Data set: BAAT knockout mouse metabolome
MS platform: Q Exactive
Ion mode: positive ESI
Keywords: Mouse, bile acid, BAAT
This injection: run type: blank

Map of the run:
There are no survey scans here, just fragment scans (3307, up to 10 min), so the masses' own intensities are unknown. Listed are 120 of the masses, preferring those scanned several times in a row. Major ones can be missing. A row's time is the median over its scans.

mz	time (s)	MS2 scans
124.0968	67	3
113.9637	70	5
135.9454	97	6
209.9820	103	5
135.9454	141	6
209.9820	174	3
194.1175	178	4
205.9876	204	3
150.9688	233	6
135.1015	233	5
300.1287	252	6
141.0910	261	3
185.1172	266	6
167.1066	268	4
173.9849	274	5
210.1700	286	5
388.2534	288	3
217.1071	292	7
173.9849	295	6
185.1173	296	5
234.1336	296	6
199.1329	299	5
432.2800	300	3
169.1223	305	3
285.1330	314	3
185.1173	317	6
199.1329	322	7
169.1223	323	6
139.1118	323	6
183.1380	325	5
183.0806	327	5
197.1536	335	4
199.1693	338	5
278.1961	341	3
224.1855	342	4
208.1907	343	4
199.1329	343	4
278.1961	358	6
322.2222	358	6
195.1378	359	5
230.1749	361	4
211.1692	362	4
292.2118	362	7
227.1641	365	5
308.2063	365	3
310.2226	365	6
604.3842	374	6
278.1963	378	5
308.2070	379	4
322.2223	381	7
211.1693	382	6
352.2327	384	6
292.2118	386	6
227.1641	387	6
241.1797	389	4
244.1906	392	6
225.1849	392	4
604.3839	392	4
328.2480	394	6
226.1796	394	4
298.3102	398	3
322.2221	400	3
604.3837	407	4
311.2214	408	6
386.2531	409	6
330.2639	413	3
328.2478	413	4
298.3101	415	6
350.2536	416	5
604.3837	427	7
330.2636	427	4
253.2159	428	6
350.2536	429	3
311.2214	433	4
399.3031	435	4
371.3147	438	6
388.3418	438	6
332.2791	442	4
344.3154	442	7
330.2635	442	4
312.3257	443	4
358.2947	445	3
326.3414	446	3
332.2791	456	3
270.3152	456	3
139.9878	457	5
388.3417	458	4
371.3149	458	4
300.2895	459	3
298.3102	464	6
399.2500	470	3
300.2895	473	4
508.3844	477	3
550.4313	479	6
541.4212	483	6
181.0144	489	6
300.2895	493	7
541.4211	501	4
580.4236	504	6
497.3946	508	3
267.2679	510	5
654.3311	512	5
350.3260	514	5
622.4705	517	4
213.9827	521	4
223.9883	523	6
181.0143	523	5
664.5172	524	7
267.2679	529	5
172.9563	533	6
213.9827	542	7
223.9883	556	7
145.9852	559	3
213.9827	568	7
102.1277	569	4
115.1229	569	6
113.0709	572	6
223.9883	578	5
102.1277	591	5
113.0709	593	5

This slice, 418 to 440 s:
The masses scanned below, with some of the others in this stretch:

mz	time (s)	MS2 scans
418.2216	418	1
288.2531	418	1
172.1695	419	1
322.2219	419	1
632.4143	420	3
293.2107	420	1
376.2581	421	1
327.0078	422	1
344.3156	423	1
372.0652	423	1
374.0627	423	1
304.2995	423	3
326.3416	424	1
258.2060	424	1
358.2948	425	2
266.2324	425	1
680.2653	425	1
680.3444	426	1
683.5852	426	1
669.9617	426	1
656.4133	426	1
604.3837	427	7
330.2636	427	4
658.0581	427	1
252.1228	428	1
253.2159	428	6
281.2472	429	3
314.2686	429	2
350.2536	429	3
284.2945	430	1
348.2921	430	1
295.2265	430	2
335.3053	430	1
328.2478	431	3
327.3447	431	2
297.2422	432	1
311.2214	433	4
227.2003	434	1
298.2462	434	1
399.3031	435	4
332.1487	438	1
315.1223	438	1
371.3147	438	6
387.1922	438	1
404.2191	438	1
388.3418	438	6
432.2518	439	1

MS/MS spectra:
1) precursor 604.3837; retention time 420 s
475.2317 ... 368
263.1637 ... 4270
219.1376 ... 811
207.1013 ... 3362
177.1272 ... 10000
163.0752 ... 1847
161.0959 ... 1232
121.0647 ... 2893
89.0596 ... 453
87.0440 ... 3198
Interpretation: Cc1cc(CCC(=O)OCCOCCOCCOC(=O)CCc2cc(C)c(O)c(C(C)(C)C)c2)cc(C(C)(C)C)c1O or a close isomer (C34H50O8, [M+NH4]+). (p = 0.93).
Annotated peaks:
87.0440 = C4H7O2+
121.0647 = C8H9O+
161.0959 = C11H13O+
163.0752 = C10H11O2+
177.1272 = C12H17O+
207.1013 = C12H15O3+
219.1376 = C14H19O2+
263.1637 = C16H23O3+
Candidates for C34H50O8 [M+NH4]+, with the chance of each:
Cc1cc(CCC(=O)OCCOCCOCCOC(=O)CCc2cc(C)c(O)c(C(C)(C)C)c2)cc(C(C)(C)C)c1O 0.48
not listed 0.52

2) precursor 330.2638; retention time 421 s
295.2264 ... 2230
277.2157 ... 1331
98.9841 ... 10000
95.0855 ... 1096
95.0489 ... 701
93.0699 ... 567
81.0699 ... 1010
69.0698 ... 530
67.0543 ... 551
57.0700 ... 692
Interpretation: C18H36NO4+; most likely C18H32O4 as [M+NH4]+. No structure assigned. Some main peaks are unassigned, so the spectrum may be mixed.

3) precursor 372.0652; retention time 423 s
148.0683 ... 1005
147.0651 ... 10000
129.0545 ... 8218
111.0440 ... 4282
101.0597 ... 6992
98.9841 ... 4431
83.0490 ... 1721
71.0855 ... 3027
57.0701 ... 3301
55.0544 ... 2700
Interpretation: Fragments with one fitting formula: 147.0651 C6H11O4+, 129.0545 C6H9O3+, 111.0440 C6H7O2+, 101.0597 C5H9O2+, 83.0490 C5H7O+, 71.0855 C5H11+, 57.0701 C4H9+, 55.0544 C4H7+.

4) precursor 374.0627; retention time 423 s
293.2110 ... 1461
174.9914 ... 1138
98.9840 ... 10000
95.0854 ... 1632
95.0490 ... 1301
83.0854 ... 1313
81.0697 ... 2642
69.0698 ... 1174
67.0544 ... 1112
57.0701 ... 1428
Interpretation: Formula candidates: C14H17NO9P+, score 0.67. The first would be C14H16NO9P as [M+H]+. If C14H17NO9P+: fragment formulas: 98.9840 H4O4P+, 95.0854 C7H11+, 95.0490 C6H7O+, 83.0854 C6H11+, 81.0697 C6H9+, 69.0698 C5H9+, 67.0544 C5H7+, 57.0701 C4H9+.

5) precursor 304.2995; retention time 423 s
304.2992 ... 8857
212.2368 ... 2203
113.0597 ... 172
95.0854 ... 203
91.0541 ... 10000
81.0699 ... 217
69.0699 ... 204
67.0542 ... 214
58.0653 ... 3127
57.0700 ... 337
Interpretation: Putatively Benzododecinium (C21H38N, [M]+): CCCCCCCCCCCC[N+](C)(C)Cc1ccccc1 Branching and double-bond position are not determined by this spectrum.
Annotated peaks:
57.0700 = C4H9+
58.0653 = C3H8N+
91.0541 = C7H7+
212.2368 = C14H30N+ (C7H8 lost)
304.2992 = precursor

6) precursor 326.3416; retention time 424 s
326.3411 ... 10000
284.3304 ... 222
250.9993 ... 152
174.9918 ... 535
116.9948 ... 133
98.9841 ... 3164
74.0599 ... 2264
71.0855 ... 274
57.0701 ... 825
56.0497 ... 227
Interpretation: C21H44NO+; most likely C21H43NO as [M+H]+. No structure assigned.

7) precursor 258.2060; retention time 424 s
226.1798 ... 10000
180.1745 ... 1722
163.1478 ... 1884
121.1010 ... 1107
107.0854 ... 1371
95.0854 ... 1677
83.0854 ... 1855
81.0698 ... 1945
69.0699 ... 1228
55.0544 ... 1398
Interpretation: Composition C14H28NO3+; not identified further. (p = 1.00). Class: Fatty Acyls.
Annotated peaks:
55.0544 = C4H7+
69.0699 = C5H9+
81.0698 = C6H9+
83.0854 = C6H11+
95.0854 = C7H11+
107.0854 = C8H11+
121.1010 = C9H13+
163.1478 = C12H19+
180.1745 = C12H22N+ (C2H6O3 lost)
226.1798 = C13H24NO2+ (CH4O lost)

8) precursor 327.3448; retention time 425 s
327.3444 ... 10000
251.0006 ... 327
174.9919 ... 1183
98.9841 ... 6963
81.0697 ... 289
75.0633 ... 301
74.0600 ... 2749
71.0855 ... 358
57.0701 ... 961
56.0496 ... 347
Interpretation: Ion formula probably C21H44NO+. What was isolated is the M+1 isotope of that ion.

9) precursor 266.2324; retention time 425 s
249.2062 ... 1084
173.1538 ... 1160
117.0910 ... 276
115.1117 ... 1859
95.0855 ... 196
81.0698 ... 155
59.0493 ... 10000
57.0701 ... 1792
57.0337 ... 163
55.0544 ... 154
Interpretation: [M+NH4]+ of C13H28O4; a weak lead is Tri(propylene glycol) butyl ether, CCCCOCC(C)OCC(C)OCC(C)O or something close to it. (p = 0.56). Class: Organooxygen compounds.
Annotated peaks:
57.0701 = C4H9+
59.0493 = C3H7O+
115.1117 = C7H15O+
173.1538 = C10H21O2+
249.2062 = C13H29O4+ (NH3 lost)
Candidates for C13H28O4 [M+NH4]+, with the chance of each:
Tri(propylene glycol) butyl ether, CCCCOCC(C)OCC(C)OCC(C)O 0.19
3-[3-(3-butoxypropoxy)propoxy]propan-1-ol, CCCCOCCCOCCCOCCCO 0.14
not listed 0.67

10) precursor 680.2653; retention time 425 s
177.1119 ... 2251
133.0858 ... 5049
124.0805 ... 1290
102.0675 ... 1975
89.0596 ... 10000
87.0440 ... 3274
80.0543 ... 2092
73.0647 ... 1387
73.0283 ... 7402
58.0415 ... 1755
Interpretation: Fragments with one fitting formula: 133.0858 C6H13O3+, 89.0596 C4H9O2+, 87.0440 C4H7O2+, 73.0647 C4H9O+, 73.0283 C3H5O2+. Possible markers: 133.0858 (polyethylene glycol unit), 89.0596 (polyethylene glycol unit).

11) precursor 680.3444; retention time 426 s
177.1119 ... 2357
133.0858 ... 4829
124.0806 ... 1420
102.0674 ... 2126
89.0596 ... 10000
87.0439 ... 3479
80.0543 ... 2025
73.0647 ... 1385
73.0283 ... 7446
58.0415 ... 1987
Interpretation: Fragments with one fitting formula: 133.0858 C6H13O3+, 89.0596 C4H9O2+, 87.0439 C4H7O2+, 73.0647 C4H9O+, 73.0283 C3H5O2+. Possible markers: 133.0858 (polyethylene glycol unit), 89.0596 (polyethylene glycol unit).

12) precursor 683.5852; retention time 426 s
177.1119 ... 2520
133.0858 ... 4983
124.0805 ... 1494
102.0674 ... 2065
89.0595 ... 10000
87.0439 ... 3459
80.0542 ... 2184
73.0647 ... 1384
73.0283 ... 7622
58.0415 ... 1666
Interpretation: Fragments with one fitting formula: 133.0858 C6H13O3+, 89.0595 C4H9O2+, 87.0439 C4H7O2+, 73.0647 C4H9O+, 73.0283 C3H5O2+. Possible markers: 133.0858 (polyethylene glycol unit), 89.0595 (polyethylene glycol unit).

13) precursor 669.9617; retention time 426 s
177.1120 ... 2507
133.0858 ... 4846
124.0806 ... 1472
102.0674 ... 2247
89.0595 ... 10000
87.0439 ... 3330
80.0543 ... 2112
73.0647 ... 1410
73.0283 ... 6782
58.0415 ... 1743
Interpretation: Fragments with one fitting formula: 133.0858 C6H13O3+, 89.0595 C4H9O2+, 87.0439 C4H7O2+, 73.0647 C4H9O+, 73.0283 C3H5O2+. Possible markers: 133.0858 (polyethylene glycol unit), 89.0595 (polyethylene glycol unit).

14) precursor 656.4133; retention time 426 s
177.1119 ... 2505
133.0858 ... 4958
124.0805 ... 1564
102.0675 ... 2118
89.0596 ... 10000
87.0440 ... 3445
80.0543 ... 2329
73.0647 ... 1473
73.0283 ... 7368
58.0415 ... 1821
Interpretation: Formula candidates: C31H63NO11P+, score 0.19. Fragments with one fitting formula: 133.0858 C6H13O3+, 89.0596 C4H9O2+, 87.0440 C4H7O2+, 73.0647 C4H9O+, 73.0283 C3H5O2+. Possible markers: 133.0858 (polyethylene glycol unit), 89.0596 (polyethylene glycol unit).

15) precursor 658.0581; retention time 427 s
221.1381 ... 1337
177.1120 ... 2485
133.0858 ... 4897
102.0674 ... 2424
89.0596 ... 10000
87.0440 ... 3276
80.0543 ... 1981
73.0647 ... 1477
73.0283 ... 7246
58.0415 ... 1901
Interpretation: Fragments with one fitting formula: 133.0858 C6H13O3+, 89.0596 C4H9O2+, 87.0440 C4H7O2+, 73.0647 C4H9O+, 73.0283 C3H5O2+. Possible markers: 133.0858 (polyethylene glycol unit), 89.0596 (polyethylene glycol unit).

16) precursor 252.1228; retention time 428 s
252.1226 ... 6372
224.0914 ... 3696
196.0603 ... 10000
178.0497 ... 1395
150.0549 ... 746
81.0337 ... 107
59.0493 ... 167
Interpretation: Composition C13H18NO4+; not identified further. (p = 1.00). Class: Pyridines and derivatives.
Annotated peaks:
150.0549 = C8H8NO2+
178.0497 = C9H8NO3+ (C4H10O lost)
196.0603 = C9H10NO4+ (C4H8 lost)
224.0914 = C11H14NO4+ (C2H4 lost)
252.1226 = precursor

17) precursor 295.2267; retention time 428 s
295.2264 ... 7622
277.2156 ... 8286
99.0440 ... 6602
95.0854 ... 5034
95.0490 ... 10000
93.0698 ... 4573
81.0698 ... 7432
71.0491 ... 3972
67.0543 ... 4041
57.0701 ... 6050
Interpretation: Composition C18H31O3+; not identified further. (p = 1.00).
Annotated peaks:
57.0701 = C4H9+
67.0543 = C5H7+
71.0491 = C4H7O+
81.0698 = C6H9+
93.0698 = C7H9+
95.0490 = C6H7O+
95.0854 = C7H11+
99.0440 = C5H7O2+
277.2156 = C18H29O2+ (H2O lost)
295.2264 = precursor

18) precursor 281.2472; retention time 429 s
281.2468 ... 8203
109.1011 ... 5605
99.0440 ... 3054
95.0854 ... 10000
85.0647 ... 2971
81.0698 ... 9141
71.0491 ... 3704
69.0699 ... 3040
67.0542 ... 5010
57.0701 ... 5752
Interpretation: Composition C18H33O2+; not identified further. (p = 1.00).
Annotated peaks:
57.0701 = C4H9+
67.0542 = C5H7+
69.0699 = C5H9+
71.0491 = C4H7O+
81.0698 = C6H9+
85.0647 = C5H9O+
95.0854 = C7H11+
99.0440 = C5H7O2+
109.1011 = C8H13+
281.2468 = precursor

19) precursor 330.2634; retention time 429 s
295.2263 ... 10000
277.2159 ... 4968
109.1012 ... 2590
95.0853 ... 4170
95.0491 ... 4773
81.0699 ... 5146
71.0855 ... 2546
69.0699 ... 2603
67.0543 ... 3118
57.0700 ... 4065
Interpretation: C18H36NO4+; most likely C18H32O4 as [M+NH4]+. No structure assigned. (p = 0.95).
Annotated peaks:
57.0700 = C4H9+
67.0543 = C5H7+
69.0699 = C5H9+
71.0855 = C5H11+
81.0699 = C6H9+
95.0491 = C6H7O+
95.0853 = C7H11+
109.1012 = C8H13+
277.2159 = C18H29O2+ (2 H2O + NH3 lost)
295.2263 = C18H31O3+ (H2O + NH3 lost)

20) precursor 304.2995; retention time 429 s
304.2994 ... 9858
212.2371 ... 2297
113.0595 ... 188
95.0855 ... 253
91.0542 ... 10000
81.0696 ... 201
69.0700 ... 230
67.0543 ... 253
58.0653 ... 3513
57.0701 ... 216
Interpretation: C21H38N, seen as [M]+. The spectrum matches Benzododecinium, CCCCCCCCCCCC[N+](C)(C)Cc1ccccc1 (MSI level 2). Branching and double-bond position are not determined by this spectrum.
Annotated peaks:
57.0701 = C4H9+
58.0653 = C3H8N+
91.0542 = C7H7+
212.2371 = C14H30N+ (C7H8 lost)
304.2994 = precursor

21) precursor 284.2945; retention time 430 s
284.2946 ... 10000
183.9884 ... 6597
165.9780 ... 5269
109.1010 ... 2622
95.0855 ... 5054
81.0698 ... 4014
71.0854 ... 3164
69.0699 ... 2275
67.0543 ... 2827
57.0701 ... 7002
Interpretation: C18H38NO+; most likely C18H37NO as [M+H]+. No structure assigned. (p = 0.84).
Annotated peaks:
57.0701 = C4H9+
67.0543 = C5H7+
69.0699 = C5H9+
71.0854 = C5H11+
81.0698 = C6H9+
95.0855 = C7H11+
109.1010 = C8H13+
284.2946 = precursor

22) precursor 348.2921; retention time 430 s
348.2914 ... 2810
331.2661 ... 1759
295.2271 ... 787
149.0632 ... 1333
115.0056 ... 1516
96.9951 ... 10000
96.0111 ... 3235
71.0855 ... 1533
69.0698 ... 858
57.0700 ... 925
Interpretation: Neutral losses: NH3 to 331.2661. Fragments with one fitting formula: 71.0855 C5H11+, 69.0698 C5H9+, 57.0700 C4H9+.

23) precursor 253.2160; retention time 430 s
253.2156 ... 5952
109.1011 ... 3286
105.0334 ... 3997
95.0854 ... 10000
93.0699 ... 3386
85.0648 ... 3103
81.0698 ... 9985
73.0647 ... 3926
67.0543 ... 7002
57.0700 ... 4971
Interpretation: Composition C16H29O2+; not identified further. (p = 1.00).
Annotated peaks:
57.0700 = C4H9+
67.0543 = C5H7+
73.0647 = C4H9O+
81.0698 = C6H9+
85.0648 = C5H9O+
93.0699 = C7H9+
95.0854 = C7H11+
109.1011 = C8H13+
253.2156 = precursor

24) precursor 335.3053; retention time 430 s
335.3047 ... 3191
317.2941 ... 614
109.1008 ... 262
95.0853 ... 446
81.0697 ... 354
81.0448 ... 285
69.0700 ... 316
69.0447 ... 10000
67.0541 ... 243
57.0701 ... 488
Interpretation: C21H39N2O+; most likely C21H38N2O as [M+H]+. No structure assigned. (p = 0.81).
Annotated peaks:
57.0701 = C4H9+
69.0447 = C3H5N2+
95.0853 = C7H11+
317.2941 = C21H37N2+ (H2O lost)
335.3047 = precursor

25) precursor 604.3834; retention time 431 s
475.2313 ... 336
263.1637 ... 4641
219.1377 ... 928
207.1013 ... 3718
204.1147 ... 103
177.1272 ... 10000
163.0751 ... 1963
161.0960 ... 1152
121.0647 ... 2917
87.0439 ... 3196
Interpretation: Cc1cc(CCC(=O)OCCOCCOCCOC(=O)CCc2cc(C)c(O)c(C(C)(C)C)c2)cc(C(C)(C)C)c1O or a close isomer (C34H50O8, [M+NH4]+). (p = 0.93).
Annotated peaks:
87.0439 = C4H7O2+
121.0647 = C8H9O+
161.0960 = C11H13O+
163.0751 = C10H11O2+
177.1272 = C12H17O+
207.1013 = C12H15O3+
219.1377 = C14H19O2+
263.1637 = C16H23O3+
Candidates for C34H50O8 [M+NH4]+, with the chance of each:
Cc1cc(CCC(=O)OCCOCCOCCOC(=O)CCc2cc(C)c(O)c(C(C)(C)C)c2)cc(C(C)(C)C)c1O 0.48
not listed 0.52

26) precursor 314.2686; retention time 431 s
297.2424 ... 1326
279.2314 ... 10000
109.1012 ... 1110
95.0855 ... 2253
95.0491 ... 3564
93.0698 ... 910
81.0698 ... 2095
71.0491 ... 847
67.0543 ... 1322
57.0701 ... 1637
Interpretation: Composition C18H36NO3+; not identified further. (p = 1.00).
Annotated peaks:
57.0701 = C4H9+
67.0543 = C5H7+
71.0491 = C4H7O+
81.0698 = C6H9+
93.0698 = C7H9+
95.0491 = C6H7O+
95.0855 = C7H11+
109.1012 = C8H13+
279.2314 = C18H31O2+ (H2O + NH3 lost)
297.2424 = C18H33O3+ (NH3 lost)

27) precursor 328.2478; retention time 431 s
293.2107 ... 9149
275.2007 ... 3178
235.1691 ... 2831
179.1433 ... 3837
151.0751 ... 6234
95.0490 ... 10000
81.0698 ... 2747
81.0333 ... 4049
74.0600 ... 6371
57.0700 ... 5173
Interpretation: Composition C18H34NO4+; not identified further. (p = 1.00).
Annotated peaks:
57.0700 = C4H9+
81.0333 = C5H5O+
81.0698 = C6H9+
95.0490 = C6H7O+
151.0751 = C9H11O2+
179.1433 = C12H19O+
235.1691 = C15H23O2+
275.2007 = C18H27O2+ (2 H2O + NH3 lost)
293.2107 = C18H29O3+ (H2O + NH3 lost)

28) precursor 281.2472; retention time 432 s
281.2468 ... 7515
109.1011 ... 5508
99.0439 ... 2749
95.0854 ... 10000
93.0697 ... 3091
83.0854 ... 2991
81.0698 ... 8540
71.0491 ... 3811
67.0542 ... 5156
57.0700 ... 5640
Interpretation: Composition C18H33O2+; not identified further. (p = 1.00).
Annotated peaks:
57.0700 = C4H9+
67.0542 = C5H7+
71.0491 = C4H7O+
81.0698 = C6H9+
83.0854 = C6H11+
93.0697 = C7H9+
95.0854 = C7H11+
99.0439 = C5H7O2+
109.1011 = C8H13+
281.2468 = precursor

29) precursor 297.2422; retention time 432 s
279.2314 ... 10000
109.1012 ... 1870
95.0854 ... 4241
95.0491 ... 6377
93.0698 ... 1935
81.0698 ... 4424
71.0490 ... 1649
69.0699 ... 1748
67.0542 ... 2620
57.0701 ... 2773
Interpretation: Composition C18H33O3+; not identified further. (p = 1.00).
Annotated peaks:
57.0701 = C4H9+
67.0542 = C5H7+
69.0699 = C5H9+
71.0490 = C4H7O+
81.0698 = C6H9+
93.0698 = C7H9+
95.0491 = C6H7O+
95.0854 = C7H11+
109.1012 = C8H13+
279.2314 = C18H31O2+ (H2O lost)

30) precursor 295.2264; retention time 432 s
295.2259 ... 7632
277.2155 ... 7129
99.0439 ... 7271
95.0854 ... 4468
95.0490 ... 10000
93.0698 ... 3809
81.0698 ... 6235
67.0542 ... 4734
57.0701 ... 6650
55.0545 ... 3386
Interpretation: Composition C18H31O3+; not identified further. (p = 1.00).
Annotated peaks:
55.0545 = C4H7+
57.0701 = C4H9+
67.0542 = C5H7+
81.0698 = C6H9+
93.0698 = C7H9+
95.0490 = C6H7O+
95.0854 = C7H11+
99.0439 = C5H7O2+
277.2155 = C18H29O2+ (H2O lost)
295.2259 = precursor

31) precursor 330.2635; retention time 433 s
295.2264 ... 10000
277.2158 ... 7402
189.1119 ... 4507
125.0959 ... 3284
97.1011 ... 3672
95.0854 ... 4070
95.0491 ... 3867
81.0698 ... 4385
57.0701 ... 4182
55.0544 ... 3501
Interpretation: C18H36NO4+; most likely C18H32O4 as [M+NH4]+. No structure assigned. (p = 0.95).
Annotated peaks:
55.0544 = C4H7+
57.0701 = C4H9+
81.0698 = C6H9+
95.0491 = C6H7O+
95.0854 = C7H11+
97.1011 = C7H13+
125.0959 = C8H13O+
189.1119 = C9H17O4+
277.2158 = C18H29O2+ (2 H2O + NH3 lost)
295.2264 = C18H31O3+ (H2O + NH3 lost)

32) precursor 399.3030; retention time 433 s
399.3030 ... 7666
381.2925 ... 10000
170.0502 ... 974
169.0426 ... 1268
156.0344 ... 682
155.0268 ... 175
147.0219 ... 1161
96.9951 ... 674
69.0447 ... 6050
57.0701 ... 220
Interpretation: Formula candidates: C22H43N2O2S+, score 0.28. Neutral losses: H2O to 381.2925. Fragments with one fitting formula: 69.0447 C3H5N2+.

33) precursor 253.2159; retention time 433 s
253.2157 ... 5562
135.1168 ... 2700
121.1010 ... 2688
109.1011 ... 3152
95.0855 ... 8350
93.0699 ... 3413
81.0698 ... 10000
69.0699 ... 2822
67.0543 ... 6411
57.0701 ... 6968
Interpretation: Composition C16H29O2+; not identified further. (p = 1.00).
Annotated peaks:
57.0701 = C4H9+
67.0543 = C5H7+
69.0699 = C5H9+
81.0698 = C6H9+
93.0699 = C7H9+
95.0855 = C7H11+
109.1011 = C8H13+
121.1010 = C9H13+
135.1168 = C10H15+
253.2157 = precursor

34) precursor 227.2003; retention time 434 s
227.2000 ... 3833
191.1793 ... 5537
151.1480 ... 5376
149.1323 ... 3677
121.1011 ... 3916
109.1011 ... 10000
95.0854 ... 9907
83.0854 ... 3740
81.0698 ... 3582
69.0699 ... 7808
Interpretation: C14H27O2+; most likely C14H26O2 as [M+H]+. No structure assigned. (p = 0.93).
Annotated peaks:
69.0699 = C5H9+
81.0698 = C6H9+
83.0854 = C6H11+
95.0854 = C7H11+
109.1011 = C8H13+
121.1011 = C9H13+
149.1323 = C11H17+
151.1480 = C11H19+ (C3H8O2 lost)
191.1793 = C14H23+ (2 H2O lost)
227.2000 = precursor

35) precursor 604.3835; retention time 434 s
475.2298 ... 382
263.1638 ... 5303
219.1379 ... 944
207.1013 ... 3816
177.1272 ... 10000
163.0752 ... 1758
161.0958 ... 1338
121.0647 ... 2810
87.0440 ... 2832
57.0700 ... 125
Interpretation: Cc1cc(CCC(=O)OCCOCCOCCOC(=O)CCc2cc(C)c(O)c(C(C)(C)C)c2)cc(C(C)(C)C)c1O or a close isomer (C34H50O8, [M+NH4]+). (p = 0.93).
Annotated peaks:
87.0440 = C4H7O2+
121.0647 = C8H9O+
161.0958 = C11H13O+
163.0752 = C10H11O2+
177.1272 = C12H17O+
207.1013 = C12H15O3+
219.1379 = C14H19O2+
263.1638 = C16H23O3+
Candidates for C34H50O8 [M+NH4]+, with the chance of each:
Cc1cc(CCC(=O)OCCOCCOCCOC(=O)CCc2cc(C)c(O)c(C(C)(C)C)c2)cc(C(C)(C)C)c1O 0.48
not listed 0.52

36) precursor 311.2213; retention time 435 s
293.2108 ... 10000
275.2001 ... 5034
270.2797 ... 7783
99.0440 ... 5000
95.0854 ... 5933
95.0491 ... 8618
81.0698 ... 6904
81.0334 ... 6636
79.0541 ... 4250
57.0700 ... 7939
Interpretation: Composition C18H31O4+; not identified further. (p = 1.00).
Annotated peaks:
57.0700 = C4H9+
79.0541 = C6H7+
81.0334 = C5H5O+
81.0698 = C6H9+
95.0491 = C6H7O+
95.0854 = C7H11+
99.0440 = C5H7O2+
275.2001 = C18H27O2+ (2 H2O lost)
293.2108 = C18H29O3+ (H2O lost)

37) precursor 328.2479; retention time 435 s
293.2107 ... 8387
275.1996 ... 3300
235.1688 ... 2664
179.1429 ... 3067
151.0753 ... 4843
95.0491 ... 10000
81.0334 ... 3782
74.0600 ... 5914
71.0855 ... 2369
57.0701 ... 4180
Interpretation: Composition C18H34NO4+; not identified further. (p = 1.00).
Annotated peaks:
57.0701 = C4H9+
71.0855 = C5H11+
81.0334 = C5H5O+
95.0491 = C6H7O+
151.0753 = C9H11O2+
179.1429 = C12H19O+
235.1688 = C15H23O2+
275.1996 = C18H27O2+ (2 H2O + NH3 lost)
293.2107 = C18H29O3+ (H2O + NH3 lost)

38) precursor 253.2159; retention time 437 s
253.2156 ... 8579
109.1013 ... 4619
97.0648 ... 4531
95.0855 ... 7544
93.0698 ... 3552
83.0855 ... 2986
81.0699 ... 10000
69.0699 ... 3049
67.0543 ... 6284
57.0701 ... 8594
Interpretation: Composition C16H29O2+; not identified further. (p = 1.00). Class: Fatty Acyls.
Annotated peaks:
57.0701 = C4H9+
67.0543 = C5H7+
69.0699 = C5H9+
81.0699 = C6H9+
83.0855 = C6H11+
93.0698 = C7H9+
95.0855 = C7H11+
97.0648 = C6H9O+
109.1013 = C8H13+
253.2156 = precursor

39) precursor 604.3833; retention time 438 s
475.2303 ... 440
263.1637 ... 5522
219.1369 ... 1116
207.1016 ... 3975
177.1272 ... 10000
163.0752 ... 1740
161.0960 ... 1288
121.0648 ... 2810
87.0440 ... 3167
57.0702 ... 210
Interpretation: Cc1cc(CCC(=O)OCCOCCOCCOC(=O)CCc2cc(C)c(O)c(C(C)(C)C)c2)cc(C(C)(C)C)c1O or a close isomer (C34H50O8, [M+NH4]+). (p = 0.93). Class: Benzene and substituted derivatives.
Annotated peaks:
87.0440 = C4H7O2+
121.0648 = C8H9O+
161.0960 = C11H13O+
163.0752 = C10H11O2+
177.1272 = C12H17O+
207.1016 = C12H15O3+
219.1369 = C14H19O2+
263.1637 = C16H23O3+
475.2303 = C26H35O8+
Candidates for C34H50O8 [M+NH4]+, with the chance of each:
Cc1cc(CCC(=O)OCCOCCOCCOC(=O)CCc2cc(C)c(O)c(C(C)(C)C)c2)cc(C(C)(C)C)c1O 0.48
not listed 0.52

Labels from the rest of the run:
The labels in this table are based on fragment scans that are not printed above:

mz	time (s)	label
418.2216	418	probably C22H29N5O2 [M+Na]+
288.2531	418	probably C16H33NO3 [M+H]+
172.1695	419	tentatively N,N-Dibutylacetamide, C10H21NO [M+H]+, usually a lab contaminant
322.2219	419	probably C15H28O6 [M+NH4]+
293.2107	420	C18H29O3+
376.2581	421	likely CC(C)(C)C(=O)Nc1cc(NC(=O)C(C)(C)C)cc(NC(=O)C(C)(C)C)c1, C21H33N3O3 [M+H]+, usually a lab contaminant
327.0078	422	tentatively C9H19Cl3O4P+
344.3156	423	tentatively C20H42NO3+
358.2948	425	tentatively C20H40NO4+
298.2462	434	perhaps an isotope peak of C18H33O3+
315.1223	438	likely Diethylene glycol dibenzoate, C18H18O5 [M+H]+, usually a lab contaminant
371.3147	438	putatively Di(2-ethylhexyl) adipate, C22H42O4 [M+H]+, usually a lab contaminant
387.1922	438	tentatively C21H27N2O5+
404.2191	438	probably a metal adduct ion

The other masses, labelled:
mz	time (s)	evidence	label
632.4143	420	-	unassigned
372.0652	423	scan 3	unassigned
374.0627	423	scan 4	unassigned
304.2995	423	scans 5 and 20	putatively Benzododecinium or an isomer, C21H38N [M]+, usually a lab contaminant
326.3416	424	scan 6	probably C21H43NO [M+H]+
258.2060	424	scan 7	C14H28NO3+
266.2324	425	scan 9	tentatively Tri(propylene glycol) butyl ether or an isomer, C13H28O4 [M+NH4]+, usually a lab contaminant
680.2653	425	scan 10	unassigned
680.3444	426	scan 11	unassigned
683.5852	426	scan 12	unassigned
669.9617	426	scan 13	unassigned
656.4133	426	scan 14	unassigned
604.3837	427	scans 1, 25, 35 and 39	Cc1cc(CCC(=O)OCCOCCOCCOC(=O)CCc2cc(C)c(O)c(C(C)(C)C)c2)cc(C(C)(C)C)c1O or an isomer, C34H50O8 [M+NH4]+, usually a lab contaminant
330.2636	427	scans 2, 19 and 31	probably C18H32O4 [M+NH4]+ (the spectrum may be mixed)
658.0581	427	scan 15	unassigned
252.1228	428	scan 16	C13H18NO4+
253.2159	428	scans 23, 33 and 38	C16H29O2+
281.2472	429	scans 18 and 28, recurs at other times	C18H33O2+ (perhaps background, or a peak's tail)
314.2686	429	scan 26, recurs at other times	C18H36NO3+ (perhaps background, or a peak's tail)
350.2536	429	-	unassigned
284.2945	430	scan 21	probably C18H37NO [M+H]+
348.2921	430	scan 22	unassigned
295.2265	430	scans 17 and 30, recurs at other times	C18H31O3+ (perhaps background, or a peak's tail)
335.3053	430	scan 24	probably C21H38N2O [M+H]+
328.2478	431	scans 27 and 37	C18H34NO4+
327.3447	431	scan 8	perhaps an isotope peak of C21H44NO+
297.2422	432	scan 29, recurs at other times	C18H33O3+ (perhaps background, or a peak's tail)
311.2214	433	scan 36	C18H31O4+
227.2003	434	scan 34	probably C14H26O2 [M+H]+
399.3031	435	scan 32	unassigned
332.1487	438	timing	probably [M+NH4]+ of the molecule that gives 315.1223 (likely Diethylene glycol dibenzoate), usually a lab contaminant
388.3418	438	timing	probably [M+NH4]+ of the molecule that gives 371.3147 (putatively Di(2-ethylhexyl) adipate), usually a lab contaminant
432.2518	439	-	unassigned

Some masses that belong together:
- At 438 s, 2 masses probably come from one molecule, likely Diethylene glycol dibenzoate (C18H18O5), usually a lab contaminant: 315.1223 [M+H]+ and 332.1487 [M+NH4]+.
- At 438 s, 2 masses probably come from one molecule, putatively Di(2-ethylhexyl) adipate (C22H42O4), usually a lab contaminant: 371.3147 [M+H]+ and 388.3418 [M+NH4]+.